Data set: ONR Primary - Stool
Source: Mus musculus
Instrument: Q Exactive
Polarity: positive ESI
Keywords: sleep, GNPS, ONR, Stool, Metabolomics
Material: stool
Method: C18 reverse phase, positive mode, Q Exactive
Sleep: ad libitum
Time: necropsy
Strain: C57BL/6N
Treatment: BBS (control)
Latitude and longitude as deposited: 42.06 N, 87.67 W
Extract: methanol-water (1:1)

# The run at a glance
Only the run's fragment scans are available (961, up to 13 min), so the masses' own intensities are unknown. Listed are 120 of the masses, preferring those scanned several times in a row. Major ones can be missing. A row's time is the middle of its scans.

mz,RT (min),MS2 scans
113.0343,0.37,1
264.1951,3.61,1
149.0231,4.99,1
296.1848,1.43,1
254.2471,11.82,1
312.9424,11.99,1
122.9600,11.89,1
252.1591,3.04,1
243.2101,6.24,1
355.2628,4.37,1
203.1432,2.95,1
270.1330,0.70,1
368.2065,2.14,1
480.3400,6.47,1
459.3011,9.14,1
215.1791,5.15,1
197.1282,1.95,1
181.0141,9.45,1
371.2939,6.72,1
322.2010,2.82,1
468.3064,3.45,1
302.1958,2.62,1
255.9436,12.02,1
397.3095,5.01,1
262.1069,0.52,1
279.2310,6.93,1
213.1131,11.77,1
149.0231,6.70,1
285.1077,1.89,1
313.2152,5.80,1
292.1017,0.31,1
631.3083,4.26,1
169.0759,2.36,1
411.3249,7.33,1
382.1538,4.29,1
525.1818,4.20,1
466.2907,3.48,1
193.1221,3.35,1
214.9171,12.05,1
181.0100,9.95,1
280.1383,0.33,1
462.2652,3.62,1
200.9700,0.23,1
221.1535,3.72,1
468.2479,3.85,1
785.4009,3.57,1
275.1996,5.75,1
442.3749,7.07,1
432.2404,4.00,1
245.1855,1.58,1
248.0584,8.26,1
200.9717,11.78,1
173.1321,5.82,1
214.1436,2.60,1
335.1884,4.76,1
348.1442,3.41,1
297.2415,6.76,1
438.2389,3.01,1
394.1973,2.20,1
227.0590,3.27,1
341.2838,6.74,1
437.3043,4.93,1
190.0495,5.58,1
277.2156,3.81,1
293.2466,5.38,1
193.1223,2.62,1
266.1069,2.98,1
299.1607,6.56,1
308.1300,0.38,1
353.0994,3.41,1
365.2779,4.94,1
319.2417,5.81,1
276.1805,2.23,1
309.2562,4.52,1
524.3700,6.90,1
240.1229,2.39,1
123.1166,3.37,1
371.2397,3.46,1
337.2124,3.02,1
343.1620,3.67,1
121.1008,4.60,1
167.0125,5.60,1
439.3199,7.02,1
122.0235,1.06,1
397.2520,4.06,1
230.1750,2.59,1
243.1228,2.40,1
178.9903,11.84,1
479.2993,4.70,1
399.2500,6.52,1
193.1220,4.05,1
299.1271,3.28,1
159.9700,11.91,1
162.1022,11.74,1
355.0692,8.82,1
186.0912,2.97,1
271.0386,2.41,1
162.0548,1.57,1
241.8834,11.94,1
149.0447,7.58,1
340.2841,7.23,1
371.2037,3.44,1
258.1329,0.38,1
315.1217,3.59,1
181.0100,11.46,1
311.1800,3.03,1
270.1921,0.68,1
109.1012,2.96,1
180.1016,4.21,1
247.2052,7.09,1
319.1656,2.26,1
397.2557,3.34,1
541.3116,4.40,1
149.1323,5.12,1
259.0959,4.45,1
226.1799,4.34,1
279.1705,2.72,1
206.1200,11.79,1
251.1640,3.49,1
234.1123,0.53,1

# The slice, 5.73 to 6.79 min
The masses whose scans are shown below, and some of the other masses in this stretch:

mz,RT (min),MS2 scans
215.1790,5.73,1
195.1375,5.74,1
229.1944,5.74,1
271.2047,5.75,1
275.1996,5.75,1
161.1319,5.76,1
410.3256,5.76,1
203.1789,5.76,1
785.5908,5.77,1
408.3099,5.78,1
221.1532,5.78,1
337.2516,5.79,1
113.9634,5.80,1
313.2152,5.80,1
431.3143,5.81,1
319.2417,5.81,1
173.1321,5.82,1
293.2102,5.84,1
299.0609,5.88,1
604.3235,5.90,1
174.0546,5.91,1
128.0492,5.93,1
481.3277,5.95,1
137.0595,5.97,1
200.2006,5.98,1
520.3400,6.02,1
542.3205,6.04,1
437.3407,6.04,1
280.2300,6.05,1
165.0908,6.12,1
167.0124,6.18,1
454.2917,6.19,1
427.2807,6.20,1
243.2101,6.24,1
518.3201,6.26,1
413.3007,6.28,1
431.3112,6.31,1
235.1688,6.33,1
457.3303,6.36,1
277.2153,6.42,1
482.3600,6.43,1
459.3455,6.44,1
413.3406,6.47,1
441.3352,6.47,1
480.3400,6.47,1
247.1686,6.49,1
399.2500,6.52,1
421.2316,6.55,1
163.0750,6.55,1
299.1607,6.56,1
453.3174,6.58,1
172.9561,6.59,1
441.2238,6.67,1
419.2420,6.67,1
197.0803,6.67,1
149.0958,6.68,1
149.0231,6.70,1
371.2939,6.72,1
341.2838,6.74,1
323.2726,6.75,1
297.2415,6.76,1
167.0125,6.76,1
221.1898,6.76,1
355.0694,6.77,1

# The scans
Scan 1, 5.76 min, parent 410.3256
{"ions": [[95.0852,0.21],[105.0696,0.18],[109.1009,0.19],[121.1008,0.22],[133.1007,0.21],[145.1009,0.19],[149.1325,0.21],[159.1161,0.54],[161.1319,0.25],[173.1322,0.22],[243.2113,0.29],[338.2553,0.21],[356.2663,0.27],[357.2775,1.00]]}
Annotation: Composition C24H44NO4+; not identified further. Confidence 0.99.
Assigned peaks:
95.0852: C7H11+
105.0696: C8H9+
109.1009: C8H13+
121.1008: C9H13+
133.1007: C10H13+
145.1009: C11H13+
149.1325: C11H17+
159.1161: C12H15+
161.1319: C12H17+
173.1322: C13H17+
357.2775: C24H37O2+

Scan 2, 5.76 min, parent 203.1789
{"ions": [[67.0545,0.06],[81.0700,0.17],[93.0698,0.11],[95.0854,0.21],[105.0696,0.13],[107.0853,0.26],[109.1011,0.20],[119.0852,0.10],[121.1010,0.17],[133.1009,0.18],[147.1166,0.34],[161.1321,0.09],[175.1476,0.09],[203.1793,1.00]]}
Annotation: Composition C15H23+; not identified further. Confidence 1.00.
Assigned peaks:
67.0545: C5H7+
81.0700: C6H9+
93.0698: C7H9+
95.0854: C7H11+
105.0696: C8H9+
107.0853: C8H11+
109.1011: C8H13+
119.0852: C9H11+
121.1010: C9H13+
133.1009: C10H13+
147.1166: C11H15+
161.1321: C12H17+
175.1476: C13H19+
203.1793: C15H23+ precursor

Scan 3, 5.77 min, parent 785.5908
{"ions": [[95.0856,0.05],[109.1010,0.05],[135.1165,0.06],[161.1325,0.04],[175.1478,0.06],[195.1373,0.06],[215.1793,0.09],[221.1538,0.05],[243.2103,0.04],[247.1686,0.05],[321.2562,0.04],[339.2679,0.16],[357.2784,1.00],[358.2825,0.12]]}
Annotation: Composition C48H81O8+; not identified further. Confidence 1.00. Class: Steroids and steroid derivatives.
Assigned peaks:
95.0856: C7H11+
109.1010: C8H13+
135.1165: C10H15+
161.1325: C12H17+
175.1478: C13H19+
195.1373: C12H19O2+
215.1793: C16H23+
221.1538: C14H21O2+
243.2103: C18H27+
247.1686: C16H23O2+
321.2562: C24H33+
339.2679: C24H35O+
357.2784: C24H37O2+

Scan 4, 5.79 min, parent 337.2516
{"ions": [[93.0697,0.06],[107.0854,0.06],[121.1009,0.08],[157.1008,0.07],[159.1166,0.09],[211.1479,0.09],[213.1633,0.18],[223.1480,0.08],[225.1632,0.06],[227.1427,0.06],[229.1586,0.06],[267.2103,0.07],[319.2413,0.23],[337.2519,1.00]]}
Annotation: Composition C24H33O+; not identified further. Confidence 0.99.
Assigned peaks:
93.0697: C7H9+
107.0854: C8H11+
121.1009: C9H13+
157.1008: C12H13+
159.1166: C12H15+
211.1479: C16H19+
213.1633: C16H21+
223.1480: C17H19+
225.1632: C17H21+
227.1427: C16H19O+
229.1586: C16H21O+
267.2103: C20H27+
319.2413: C24H31+
337.2519: C24H33O+ precursor

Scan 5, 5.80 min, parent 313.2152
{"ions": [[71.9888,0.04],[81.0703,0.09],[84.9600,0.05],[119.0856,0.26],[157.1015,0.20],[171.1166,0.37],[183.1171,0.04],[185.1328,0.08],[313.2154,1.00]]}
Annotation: Composition C21H29O2+; not identified further. Confidence 0.98.
Assigned peaks:
81.0703: C6H9+
119.0856: C9H11+
157.1015: C12H13+
171.1166: C13H15+
183.1171: C14H15+
185.1328: C14H17+
313.2154: C21H29O2+ precursor

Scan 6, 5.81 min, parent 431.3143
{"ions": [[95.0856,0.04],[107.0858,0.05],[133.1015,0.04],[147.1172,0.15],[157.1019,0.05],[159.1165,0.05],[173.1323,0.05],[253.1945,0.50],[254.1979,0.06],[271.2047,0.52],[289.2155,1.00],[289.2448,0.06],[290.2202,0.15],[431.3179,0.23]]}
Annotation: Ion C27H43O4+, likely [M+H]+ of C27H42O4; structure open. Confidence 0.93.
Candidates for C27H42O4 [M+H]+, with the chance of each:
1beta-Hydroxycrabbogenin, C=C1CCC2(OC1)OC1CC3C4CCC5CC(O)CC(O)C5(C)C4CCC3(C)C1C2C, p=0.13
something else, p=0.87
Assigned peaks:
95.0856: C7H11+
107.0858: C8H11+
133.1015: C10H13+
147.1172: C11H15+
157.1019: C12H13+
159.1165: C12H15+
173.1323: C13H17+
253.1945: C19H25+
271.2047: C19H27O+
289.2155: C19H29O2+
431.3179: C27H43O4+ precursor

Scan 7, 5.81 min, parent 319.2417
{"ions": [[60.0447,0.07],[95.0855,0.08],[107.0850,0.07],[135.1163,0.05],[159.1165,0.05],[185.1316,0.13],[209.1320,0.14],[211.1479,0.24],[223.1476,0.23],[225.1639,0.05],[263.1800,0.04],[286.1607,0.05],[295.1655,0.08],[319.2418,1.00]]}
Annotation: Composition C24H31+; not identified further. Confidence 0.93.
Assigned peaks:
95.0855: C7H11+
107.0850: C8H11+
135.1163: C10H15+
159.1165: C12H15+
185.1316: C14H17+
209.1320: C16H17+
211.1479: C16H19+
223.1476: C17H19+
225.1639: C17H21+
263.1800: C20H23+
319.2418: C24H31+ precursor

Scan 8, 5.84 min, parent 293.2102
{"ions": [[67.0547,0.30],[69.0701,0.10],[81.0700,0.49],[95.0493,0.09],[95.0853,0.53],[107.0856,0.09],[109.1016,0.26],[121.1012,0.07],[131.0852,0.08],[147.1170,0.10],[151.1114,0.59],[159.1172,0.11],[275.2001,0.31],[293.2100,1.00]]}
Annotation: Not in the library, but it fragments like FA 18:3 offset by +13.9793 = +O -H2. That gives C18H28O3 ([M+H]+). The scaffold is a hypothesis.
Assigned peaks:
67.0547: C5H7+
69.0701: C5H9+
81.0700: C6H9+
95.0493: C6H7O+
95.0853: C7H11+
107.0856: C8H11+
109.1016: C8H13+
121.1012: C9H13+
131.0852: C10H11+
147.1170: C11H15+
151.1114: C10H15O+
159.1172: C12H15+
275.2001: C18H27O2+
293.2100: C18H29O3+ precursor

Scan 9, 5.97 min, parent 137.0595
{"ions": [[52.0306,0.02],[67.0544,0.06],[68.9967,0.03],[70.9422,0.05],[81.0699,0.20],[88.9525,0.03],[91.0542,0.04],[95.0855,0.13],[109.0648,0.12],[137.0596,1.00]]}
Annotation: Composition C8H9O2+; not identified further. Confidence 1.00.
Assigned peaks:
67.0544: C5H7+
68.9967: C3HO2+
81.0699: C6H9+
91.0542: C7H7+
109.0648: C7H9O+
137.0596: C8H9O2+ precursor

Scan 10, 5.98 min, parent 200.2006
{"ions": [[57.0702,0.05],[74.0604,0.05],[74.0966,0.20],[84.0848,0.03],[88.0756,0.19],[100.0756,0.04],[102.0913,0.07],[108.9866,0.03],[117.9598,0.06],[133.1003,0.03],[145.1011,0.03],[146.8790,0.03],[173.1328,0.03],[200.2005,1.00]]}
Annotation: Ion C12H26NO+, likely [M+H]+ of C12H25NO; structure open. Confidence 0.95. Class: Fatty Acyls.
Candidates for C12H25NO [M+H]+, with the chance of each:
N,N-diethyloctanamide, CCCCCCCC(=O)N(CC)CC, p=0.09
Dodecanamide, CCCCCCCCCCCC(N)=O, p=0.07
something else, p=0.84
Assigned peaks:
57.0702: C4H9+
74.0604: C3H8NO+
74.0966: C4H12N+
88.0756: C4H10NO+
100.0756: C5H10NO+
102.0913: C5H12NO+
200.2005: C12H26NO+ precursor

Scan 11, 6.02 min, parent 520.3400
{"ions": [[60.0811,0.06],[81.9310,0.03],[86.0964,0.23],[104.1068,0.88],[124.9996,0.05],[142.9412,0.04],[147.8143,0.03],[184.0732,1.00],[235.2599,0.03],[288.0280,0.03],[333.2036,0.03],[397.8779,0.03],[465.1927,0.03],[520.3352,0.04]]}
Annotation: LPC 18:2, C26H50NO7P, [M+H]+; lysophosphatidylcholine by its class-specific fragments.
Assigned peaks:
60.0811: C3H10N+
86.0964: C5H12N+
104.1068: C5H14NO+
124.9996: C2H6O4P+
184.0732: C5H15NO4P+
520.3352: C26H51NO7P+ precursor

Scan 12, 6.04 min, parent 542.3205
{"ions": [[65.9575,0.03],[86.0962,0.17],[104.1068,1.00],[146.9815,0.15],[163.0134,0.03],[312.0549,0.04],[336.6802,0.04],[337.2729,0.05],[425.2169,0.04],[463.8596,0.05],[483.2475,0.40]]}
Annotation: Comes out with scan 11, and the two masses fit one molecule, C26H50NO7P, as [M+H]+ there and [M+Na]+ here. The ion is then C26H50NNaO7P+.
Assigned peaks:
86.0962: C5H12N+
104.1068: C5H14NO+
146.9815: C2H5NaO4P+
337.2729: C21H37O3+
483.2475: C23H41NaO7P+

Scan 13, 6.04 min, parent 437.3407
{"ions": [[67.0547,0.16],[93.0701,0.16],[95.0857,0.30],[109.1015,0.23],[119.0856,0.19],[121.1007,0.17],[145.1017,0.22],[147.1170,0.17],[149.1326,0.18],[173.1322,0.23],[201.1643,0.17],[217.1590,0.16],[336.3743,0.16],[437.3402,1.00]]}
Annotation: Composition C30H45O2+; not identified further. Confidence 0.99.
Assigned peaks:
67.0547: C5H7+
93.0701: C7H9+
95.0857: C7H11+
109.1015: C8H13+
119.0856: C9H11+
121.1007: C9H13+
145.1017: C11H13+
147.1170: C11H15+
149.1326: C11H17+
173.1322: C13H17+
201.1643: C15H21+
217.1590: C15H21O+
437.3402: C30H45O2+ precursor

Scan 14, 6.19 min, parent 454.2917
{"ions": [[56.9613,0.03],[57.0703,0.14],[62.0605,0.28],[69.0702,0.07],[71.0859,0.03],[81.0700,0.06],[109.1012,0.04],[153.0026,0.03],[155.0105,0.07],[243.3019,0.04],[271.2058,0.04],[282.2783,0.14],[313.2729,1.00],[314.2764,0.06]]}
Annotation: lysophosphatidylethanolamine; LPE 16:0; C21H44NO7P; [M+H]+.
Assigned peaks:
57.0703: C4H9+
62.0605: C2H8NO+
69.0702: C5H9+
81.0700: C6H9+
155.0105: C3H8O5P+
271.2058: C19H27O+
282.2783: C18H36NO+
313.2729: C19H37O3+

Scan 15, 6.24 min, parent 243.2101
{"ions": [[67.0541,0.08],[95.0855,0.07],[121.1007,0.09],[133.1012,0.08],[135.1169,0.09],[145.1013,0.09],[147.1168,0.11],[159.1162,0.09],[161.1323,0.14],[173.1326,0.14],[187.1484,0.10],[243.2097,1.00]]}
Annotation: Composition C18H27+; not identified further. Confidence 1.00.
Assigned peaks:
67.0541: C5H7+
95.0855: C7H11+
121.1007: C9H13+
133.1012: C10H13+
135.1169: C10H15+
145.1013: C11H13+
147.1168: C11H15+
159.1162: C12H15+
161.1323: C12H17+
173.1326: C13H17+
187.1484: C14H19+
243.2097: C18H27+ precursor

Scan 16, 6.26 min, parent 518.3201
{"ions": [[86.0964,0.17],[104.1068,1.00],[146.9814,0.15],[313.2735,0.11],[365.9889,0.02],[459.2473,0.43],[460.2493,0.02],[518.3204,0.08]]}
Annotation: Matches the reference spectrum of LPC 16:0: C24H50NO7P, ion [M+Na]+.
Assigned peaks:
86.0964: C5H12N+
104.1068: C5H14NO+
146.9814: C2H5NaO4P+
313.2735: C19H37O3+
459.2473: C21H41NaO7P+
518.3204: C24H50NNaO7P+ precursor

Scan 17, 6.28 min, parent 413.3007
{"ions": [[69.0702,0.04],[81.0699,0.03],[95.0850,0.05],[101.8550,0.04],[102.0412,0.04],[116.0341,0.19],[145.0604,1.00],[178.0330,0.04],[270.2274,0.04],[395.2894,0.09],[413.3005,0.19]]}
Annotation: Ion formula probably C22H41N2O5+. Confidence 0.79. Class: Carboxylic acids and derivatives.
Assigned peaks:
95.0850: C7H11+
116.0341: C4H6NO3+
145.0604: C5H9N2O3+
395.2894: C22H39N2O4+
413.3005: C22H41N2O5+ precursor

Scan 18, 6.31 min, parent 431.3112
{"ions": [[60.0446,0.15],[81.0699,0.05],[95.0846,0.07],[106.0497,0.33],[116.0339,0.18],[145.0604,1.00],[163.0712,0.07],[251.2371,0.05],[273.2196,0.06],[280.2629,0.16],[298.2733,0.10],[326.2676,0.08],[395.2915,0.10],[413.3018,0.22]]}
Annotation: Ion C22H43N2O6+, likely [M+H]+ of C22H42N2O6; structure open. Confidence 0.98.
Assigned peaks:
60.0446: C2H6NO+
81.0699: C6H9+
95.0846: C7H11+
106.0497: C3H8NO3+
116.0339: C4H6NO3+
145.0604: C5H9N2O3+
163.0712: C5H11N2O4+
251.2371: C17H31O+
273.2196: C19H29O+
280.2629: C18H34NO+
298.2733: C18H36NO2+
326.2676: C19H36NO3+
395.2915: C22H39N2O4+
413.3018: C22H41N2O5+

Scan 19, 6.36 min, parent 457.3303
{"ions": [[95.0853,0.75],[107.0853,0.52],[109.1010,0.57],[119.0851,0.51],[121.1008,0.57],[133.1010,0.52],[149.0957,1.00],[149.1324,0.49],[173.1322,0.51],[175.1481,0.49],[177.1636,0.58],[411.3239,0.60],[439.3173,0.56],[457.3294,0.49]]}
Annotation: Level 3: related to the [M+H]+ ion of Betulonic acid, C=C(C)C1CCC2(C(=O)O)CCC3(C)C(CCC4C5(C)CCC(=O)C(C)(C)C5CCC43C)C12, with +O -CH2 (+1.9793 Da). That gives C29H44O4 ([M+H]+). The scaffold is a hypothesis.
Assigned peaks:
95.0853: C7H11+
107.0853: C8H11+
109.1010: C8H13+
119.0851: C9H11+
121.1008: C9H13+
133.1010: C10H13+
149.0957: C10H13O+
149.1324: C11H17+
173.1322: C13H17+
175.1481: C13H19+
177.1636: C13H21+
411.3239: C28H43O2+
457.3294: C29H45O4+ precursor

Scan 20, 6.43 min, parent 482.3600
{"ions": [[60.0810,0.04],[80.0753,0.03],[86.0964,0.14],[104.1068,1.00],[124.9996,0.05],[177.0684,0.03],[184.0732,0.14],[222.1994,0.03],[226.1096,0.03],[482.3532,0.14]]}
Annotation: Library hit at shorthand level: LPC O-16:0 | C24H52NO6P | [M+H]+.
Assigned peaks:
60.0810: C3H10N+
86.0964: C5H12N+
104.1068: C5H14NO+
124.9996: C2H6O4P+
184.0732: C5H15NO4P+

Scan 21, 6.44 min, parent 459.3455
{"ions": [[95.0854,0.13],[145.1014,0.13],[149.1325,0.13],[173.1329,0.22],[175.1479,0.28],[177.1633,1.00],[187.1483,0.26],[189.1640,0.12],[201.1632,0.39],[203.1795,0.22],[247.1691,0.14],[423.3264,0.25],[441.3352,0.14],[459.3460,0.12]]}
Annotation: Ion C29H47O4+, likely [M+H]+ of C29H46O4; structure open. Confidence 0.95. Class: Prenol lipids.
Assigned peaks:
95.0854: C7H11+
145.1014: C11H13+
149.1325: C11H17+
173.1329: C13H17+
175.1479: C13H19+
177.1633: C13H21+
187.1483: C14H19+
189.1640: C14H21+
201.1632: C15H21+
203.1795: C15H23+
247.1691: C16H23O2+
423.3264: C29H43O2+
441.3352: C29H45O3+
459.3460: C29H47O4+ precursor

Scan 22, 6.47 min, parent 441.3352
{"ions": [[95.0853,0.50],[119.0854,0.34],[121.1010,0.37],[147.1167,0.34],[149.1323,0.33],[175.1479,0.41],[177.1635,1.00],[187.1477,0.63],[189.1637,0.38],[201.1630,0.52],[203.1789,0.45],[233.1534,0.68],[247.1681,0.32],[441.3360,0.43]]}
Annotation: Appears at about the same time as scan 21, and the two masses fit one molecule, C29H46O4, as [M+H]+ there and [M+H-H2O]+ here. The ion is then C29H45O3+.
Assigned peaks:
95.0853: C7H11+
119.0854: C9H11+
121.1010: C9H13+
147.1167: C11H15+
149.1323: C11H17+
175.1479: C13H19+
177.1635: C13H21+
187.1477: C14H19+
189.1637: C14H21+
201.1630: C15H21+
203.1789: C15H23+
233.1534: C15H21O2+
247.1681: C16H23O2+
441.3360: C29H45O3+ precursor

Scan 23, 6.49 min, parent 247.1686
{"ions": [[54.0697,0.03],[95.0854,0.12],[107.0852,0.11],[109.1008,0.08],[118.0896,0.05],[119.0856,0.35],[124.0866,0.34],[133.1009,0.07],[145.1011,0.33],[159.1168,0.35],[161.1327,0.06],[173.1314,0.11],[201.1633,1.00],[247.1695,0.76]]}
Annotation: Composition C16H23O2+; not identified further. Confidence 1.00.
Assigned peaks:
95.0854: C7H11+
107.0852: C8H11+
109.1008: C8H13+
119.0856: C9H11+
133.1009: C10H13+
145.1011: C11H13+
159.1168: C12H15+
161.1327: C12H17+
173.1314: C13H17+
201.1633: C15H21+
247.1695: C16H23O2+ precursor

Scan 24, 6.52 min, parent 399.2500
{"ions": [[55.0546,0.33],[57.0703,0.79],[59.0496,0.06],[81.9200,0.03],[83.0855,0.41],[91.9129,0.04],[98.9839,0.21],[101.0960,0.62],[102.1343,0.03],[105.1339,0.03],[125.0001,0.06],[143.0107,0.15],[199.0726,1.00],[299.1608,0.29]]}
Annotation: Tri(butoxyethyl)phosphate, CCCCOCCOP(=O)(OCCOCCCC)OCCOCCCC; C18H39O7P, [M+H]+. No standard was run. Confidence 0.97. Class: Organic phosphoric acids and derivatives.
Candidates for C18H39O7P [M+H]+, with the chance of each:
Tri(butoxyethyl)phosphate, CCCCOCCOP(=O)(OCCOCCCC)OCCOCCCC, p=0.97
something else, p=0.03
Assigned peaks:
55.0546: C4H7+
57.0703: C4H9+ (piece *CCCC)
59.0496: C3H7O+
83.0855: C6H11+
98.9839: H4O4P+
101.0960: C6H13O+ (piece *CCOCCCC)
125.0001: C2H6O4P+
143.0107: C2H8O5P+
199.0726: C6H16O5P+
299.1608: C12H28O6P+ (piece *OP(=O)(OCCOCCCC)OCCOCCCC)

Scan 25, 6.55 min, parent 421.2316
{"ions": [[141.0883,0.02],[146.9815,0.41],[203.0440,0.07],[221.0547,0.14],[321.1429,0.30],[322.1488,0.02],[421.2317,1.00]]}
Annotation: Elutes with scan 24, and together they fit one molecule, C18H39O7P, as [M+H]+ there and [M+Na]+ here. That would make the ion C18H39NaO7P+.
Candidates for C18H39O7P [M+Na]+, with the chance of each:
Tri(butoxyethyl)phosphate, CCCCOCCOP(=O)(OCCOCCCC)OCCOCCCC, p=0.17
something else, p=0.83
Assigned peaks:
141.0883: C6H14NaO2+
146.9815: C2H5NaO4P+
203.0440: C6H13NaO4P+
221.0547: C6H15NaO5P+
321.1429: C12H27NaO6P+
421.2317: C18H39NaO7P+ precursor

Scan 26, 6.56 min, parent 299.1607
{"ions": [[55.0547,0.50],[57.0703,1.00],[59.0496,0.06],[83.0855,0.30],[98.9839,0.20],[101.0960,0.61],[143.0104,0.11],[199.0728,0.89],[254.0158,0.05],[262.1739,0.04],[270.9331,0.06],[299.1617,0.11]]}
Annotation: [M+H]+ of Bis(2-butoxyethyl) hydrogen phosphate (C12H27O6P); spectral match. CCCCOCCOP(=O)(O)OCCOCCCC.
Assigned peaks:
55.0547: C4H7+
57.0703: C4H9+ (piece *CCCC)
59.0496: C3H7O+
83.0855: C6H11+
98.9839: H4O4P+
101.0960: C6H13O+ (piece *CCOCCCC)
143.0104: C2H8O5P+
199.0728: C6H16O5P+ (piece *OP(=O)(O)OCCOCCCC)
299.1617: C12H28O6P+ precursor

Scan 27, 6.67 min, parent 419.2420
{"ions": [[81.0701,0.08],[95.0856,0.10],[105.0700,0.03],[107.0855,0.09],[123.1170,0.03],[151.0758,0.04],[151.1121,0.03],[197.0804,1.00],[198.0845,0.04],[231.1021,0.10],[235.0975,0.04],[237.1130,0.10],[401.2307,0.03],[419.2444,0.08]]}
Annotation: Composition C24H35O6+; not identified further. Confidence 1.00. Class: Prenol lipids.
Assigned peaks:
81.0701: C6H9+
95.0856: C7H11+
107.0855: C8H11+
197.0804: C10H13O4+
231.1021: C14H15O3+
237.1130: C13H17O4+
419.2444: C24H35O6+ precursor

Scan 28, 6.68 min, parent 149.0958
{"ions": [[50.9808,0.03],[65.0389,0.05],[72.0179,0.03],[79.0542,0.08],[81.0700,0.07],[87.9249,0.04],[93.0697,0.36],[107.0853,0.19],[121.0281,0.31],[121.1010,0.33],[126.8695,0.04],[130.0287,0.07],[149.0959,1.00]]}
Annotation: Composition C10H13O+; not identified further. Confidence 1.00.
Assigned peaks:
65.0389: C5H5+
79.0542: C6H7+
81.0700: C6H9+
93.0697: C7H9+
107.0853: C8H11+
121.1010: C9H13+
149.0959: C10H13O+ precursor

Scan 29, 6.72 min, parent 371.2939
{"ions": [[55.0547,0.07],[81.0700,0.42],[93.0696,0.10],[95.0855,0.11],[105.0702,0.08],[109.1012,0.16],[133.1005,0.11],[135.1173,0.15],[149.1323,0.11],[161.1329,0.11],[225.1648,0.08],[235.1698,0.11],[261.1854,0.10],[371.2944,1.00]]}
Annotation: Composition C25H39O2+; not identified further. Confidence 0.95. Class: Steroids and steroid derivatives.
Candidates, with the chance of each:
Methyl Deoxycholate, COC(=O)CCC(C)C1CCC2C3CCC4CC(O)CCC4(C)C3CC(O)C12C as [M+H-2H2O]+, p=0.06
COC(=O)CCC(C)C1CCC2C3CC=C4C=CCCC4(C)C3CCC12C as [M+H]+, p=0.04
COC(=O)CCC(C)C1CCC2C3CCC4C=CCCC4(C)C3CC(O)C12C as [M+H-H2O]+, p=0.04
something else, p=0.86
Assigned peaks:
55.0547: C4H7+
81.0700: C6H9+
93.0696: C7H9+
95.0855: C7H11+
105.0702: C8H9+
109.1012: C8H13+
133.1005: C10H13+
135.1173: C10H15+
149.1323: C11H17+
161.1329: C12H17+
235.1698: C15H23O2+
261.1854: C17H25O2+
371.2944: C25H39O2+ precursor

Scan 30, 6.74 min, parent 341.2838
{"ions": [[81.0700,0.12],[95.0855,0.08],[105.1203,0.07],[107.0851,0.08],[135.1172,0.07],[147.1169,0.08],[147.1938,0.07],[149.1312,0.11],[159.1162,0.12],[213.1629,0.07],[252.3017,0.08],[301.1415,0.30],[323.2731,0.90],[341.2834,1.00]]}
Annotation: Composition C24H37O+; not identified further. Confidence 0.99.
Candidates, with the chance of each:
C#CCC(C)C1CCC2C3CC=C4CC(O)CCC4(C)C3CCC12C as [M+H]+, p=0.06
CC(CCCO)C1CCC2C3C(=O)CC4CC(O)CCC4(C)C3CCC12C as [M+H-2H2O]+, p=0.06
Lithocholic acid, CC(CCC(=O)O)C1CCC2C3CCC4CC(O)CCC4(C)C3CCC12C as [M+H-2H2O]+, p=0.05
something else, p=0.83
Assigned peaks:
81.0700: C6H9+
95.0855: C7H11+
107.0851: C8H11+
135.1172: C10H15+
147.1169: C11H15+
159.1162: C12H15+
213.1629: C16H21+
323.2731: C24H35+
341.2834: C24H37O+ precursor

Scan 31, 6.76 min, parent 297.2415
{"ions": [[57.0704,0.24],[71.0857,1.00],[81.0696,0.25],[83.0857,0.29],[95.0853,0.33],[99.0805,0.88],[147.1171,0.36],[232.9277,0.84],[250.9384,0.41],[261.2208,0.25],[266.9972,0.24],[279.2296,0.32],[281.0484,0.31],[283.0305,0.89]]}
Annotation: Composition C18H33O3+; not identified further. Confidence 1.00.
Assigned peaks:
57.0704: C4H9+
71.0857: C5H11+
81.0696: C6H9+
83.0857: C6H11+
95.0853: C7H11+
99.0805: C6H11O+
147.1171: C11H15+
261.2208: C18H29O+

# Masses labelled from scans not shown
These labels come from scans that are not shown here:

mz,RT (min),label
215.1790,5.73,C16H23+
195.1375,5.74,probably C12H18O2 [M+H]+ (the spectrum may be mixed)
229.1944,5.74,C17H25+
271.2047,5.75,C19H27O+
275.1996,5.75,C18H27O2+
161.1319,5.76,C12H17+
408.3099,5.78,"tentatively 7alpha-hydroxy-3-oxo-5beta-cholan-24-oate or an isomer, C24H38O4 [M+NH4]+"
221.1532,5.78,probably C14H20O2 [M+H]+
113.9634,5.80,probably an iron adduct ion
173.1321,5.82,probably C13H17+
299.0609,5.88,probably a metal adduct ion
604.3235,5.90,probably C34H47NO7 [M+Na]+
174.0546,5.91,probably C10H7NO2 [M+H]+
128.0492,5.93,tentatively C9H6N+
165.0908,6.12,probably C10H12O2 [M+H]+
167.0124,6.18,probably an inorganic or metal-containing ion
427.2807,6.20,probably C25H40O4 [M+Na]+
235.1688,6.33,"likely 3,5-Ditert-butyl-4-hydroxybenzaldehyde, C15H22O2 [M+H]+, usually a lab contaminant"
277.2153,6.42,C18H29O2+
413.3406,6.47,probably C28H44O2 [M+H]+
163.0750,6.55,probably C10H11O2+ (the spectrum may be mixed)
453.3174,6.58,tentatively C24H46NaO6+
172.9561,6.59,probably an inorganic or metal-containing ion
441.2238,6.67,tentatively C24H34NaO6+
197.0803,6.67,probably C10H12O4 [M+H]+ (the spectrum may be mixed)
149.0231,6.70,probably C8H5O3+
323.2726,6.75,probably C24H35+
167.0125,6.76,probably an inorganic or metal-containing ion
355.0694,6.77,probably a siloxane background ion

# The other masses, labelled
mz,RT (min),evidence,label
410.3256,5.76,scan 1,C24H44NO4+
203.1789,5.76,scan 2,C15H23+
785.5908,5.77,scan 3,C48H81O8+
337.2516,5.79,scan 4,C24H33O+
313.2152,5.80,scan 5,C21H29O2+
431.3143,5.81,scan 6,probably C27H42O4 [M+H]+
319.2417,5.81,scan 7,C24H31+
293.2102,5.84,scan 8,probably C18H28O3 [M+H]+
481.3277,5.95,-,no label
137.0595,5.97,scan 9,C8H9O2+
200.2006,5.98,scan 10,probably C12H25NO [M+H]+
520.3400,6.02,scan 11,"LPC 18:2, C26H50NO7P [M+H]+"
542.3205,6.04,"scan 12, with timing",probably [M+Na]+ of the molecule that gives 520.3400 (LPC 18:2)
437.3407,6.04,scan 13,C30H45O2+
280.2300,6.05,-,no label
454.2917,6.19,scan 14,"LPE 16:0, C21H44NO7P [M+H]+"
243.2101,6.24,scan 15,C18H27+
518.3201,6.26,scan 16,"putatively LPC 16:0, C24H50NO7P [M+Na]+"
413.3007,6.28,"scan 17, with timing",probably [M+H-H2O]+ of the molecule that gives 431.3112 (C22H42N2O6)
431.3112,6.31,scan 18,probably C22H42N2O6 [M+H]+
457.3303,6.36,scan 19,probably C29H44O4 [M+H]+
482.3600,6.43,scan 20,"putatively LPC O-16:0, C24H52NO6P [M+H]+"
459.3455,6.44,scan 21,probably C29H46O4 [M+H]+
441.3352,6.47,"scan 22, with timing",probably [M+H-H2O]+ of the molecule that gives 459.3455 (C29H46O4)
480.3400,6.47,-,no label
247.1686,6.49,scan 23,C16H23O2+
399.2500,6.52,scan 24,"Tri(butoxyethyl)phosphate, C18H39O7P [M+H]+, usually a lab contaminant"
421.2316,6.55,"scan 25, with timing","probably [M+Na]+ of the molecule that gives 399.2500 (Tri(butoxyethyl)phosphate), usually a lab contaminant"
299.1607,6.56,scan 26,"putatively Bis(2-butoxyethyl) hydrogen phosphate, C12H27O6P [M+H]+, usually a lab contaminant"
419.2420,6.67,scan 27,C24H35O6+
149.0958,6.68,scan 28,C10H13O+
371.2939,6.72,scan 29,C25H39O2+
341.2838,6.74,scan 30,C24H37O+
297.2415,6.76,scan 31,C18H33O3+
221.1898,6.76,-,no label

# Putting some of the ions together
- At 6.02 min, 2 masses probably come from one molecule, LPC 18:2 (C26H50NO7P): 520.3400 [M+H]+ and 542.3205 [M+Na]+.
- At 6.31 min, 2 masses probably come from one molecule, C22H42N2O6: 431.3112 [M+H]+ and 413.3007 [M+H-H2O]+.
- At 6.44 min, 2 masses probably come from one molecule, C29H46O4: 459.3455 [M+H]+ and 441.3352 [M+H-H2O]+.
- At 6.52 min, 2 masses probably come from one molecule, Tri(butoxyethyl)phosphate (C18H39O7P), usually a lab contaminant: 399.2500 [M+H]+ and 421.2316 [M+Na]+.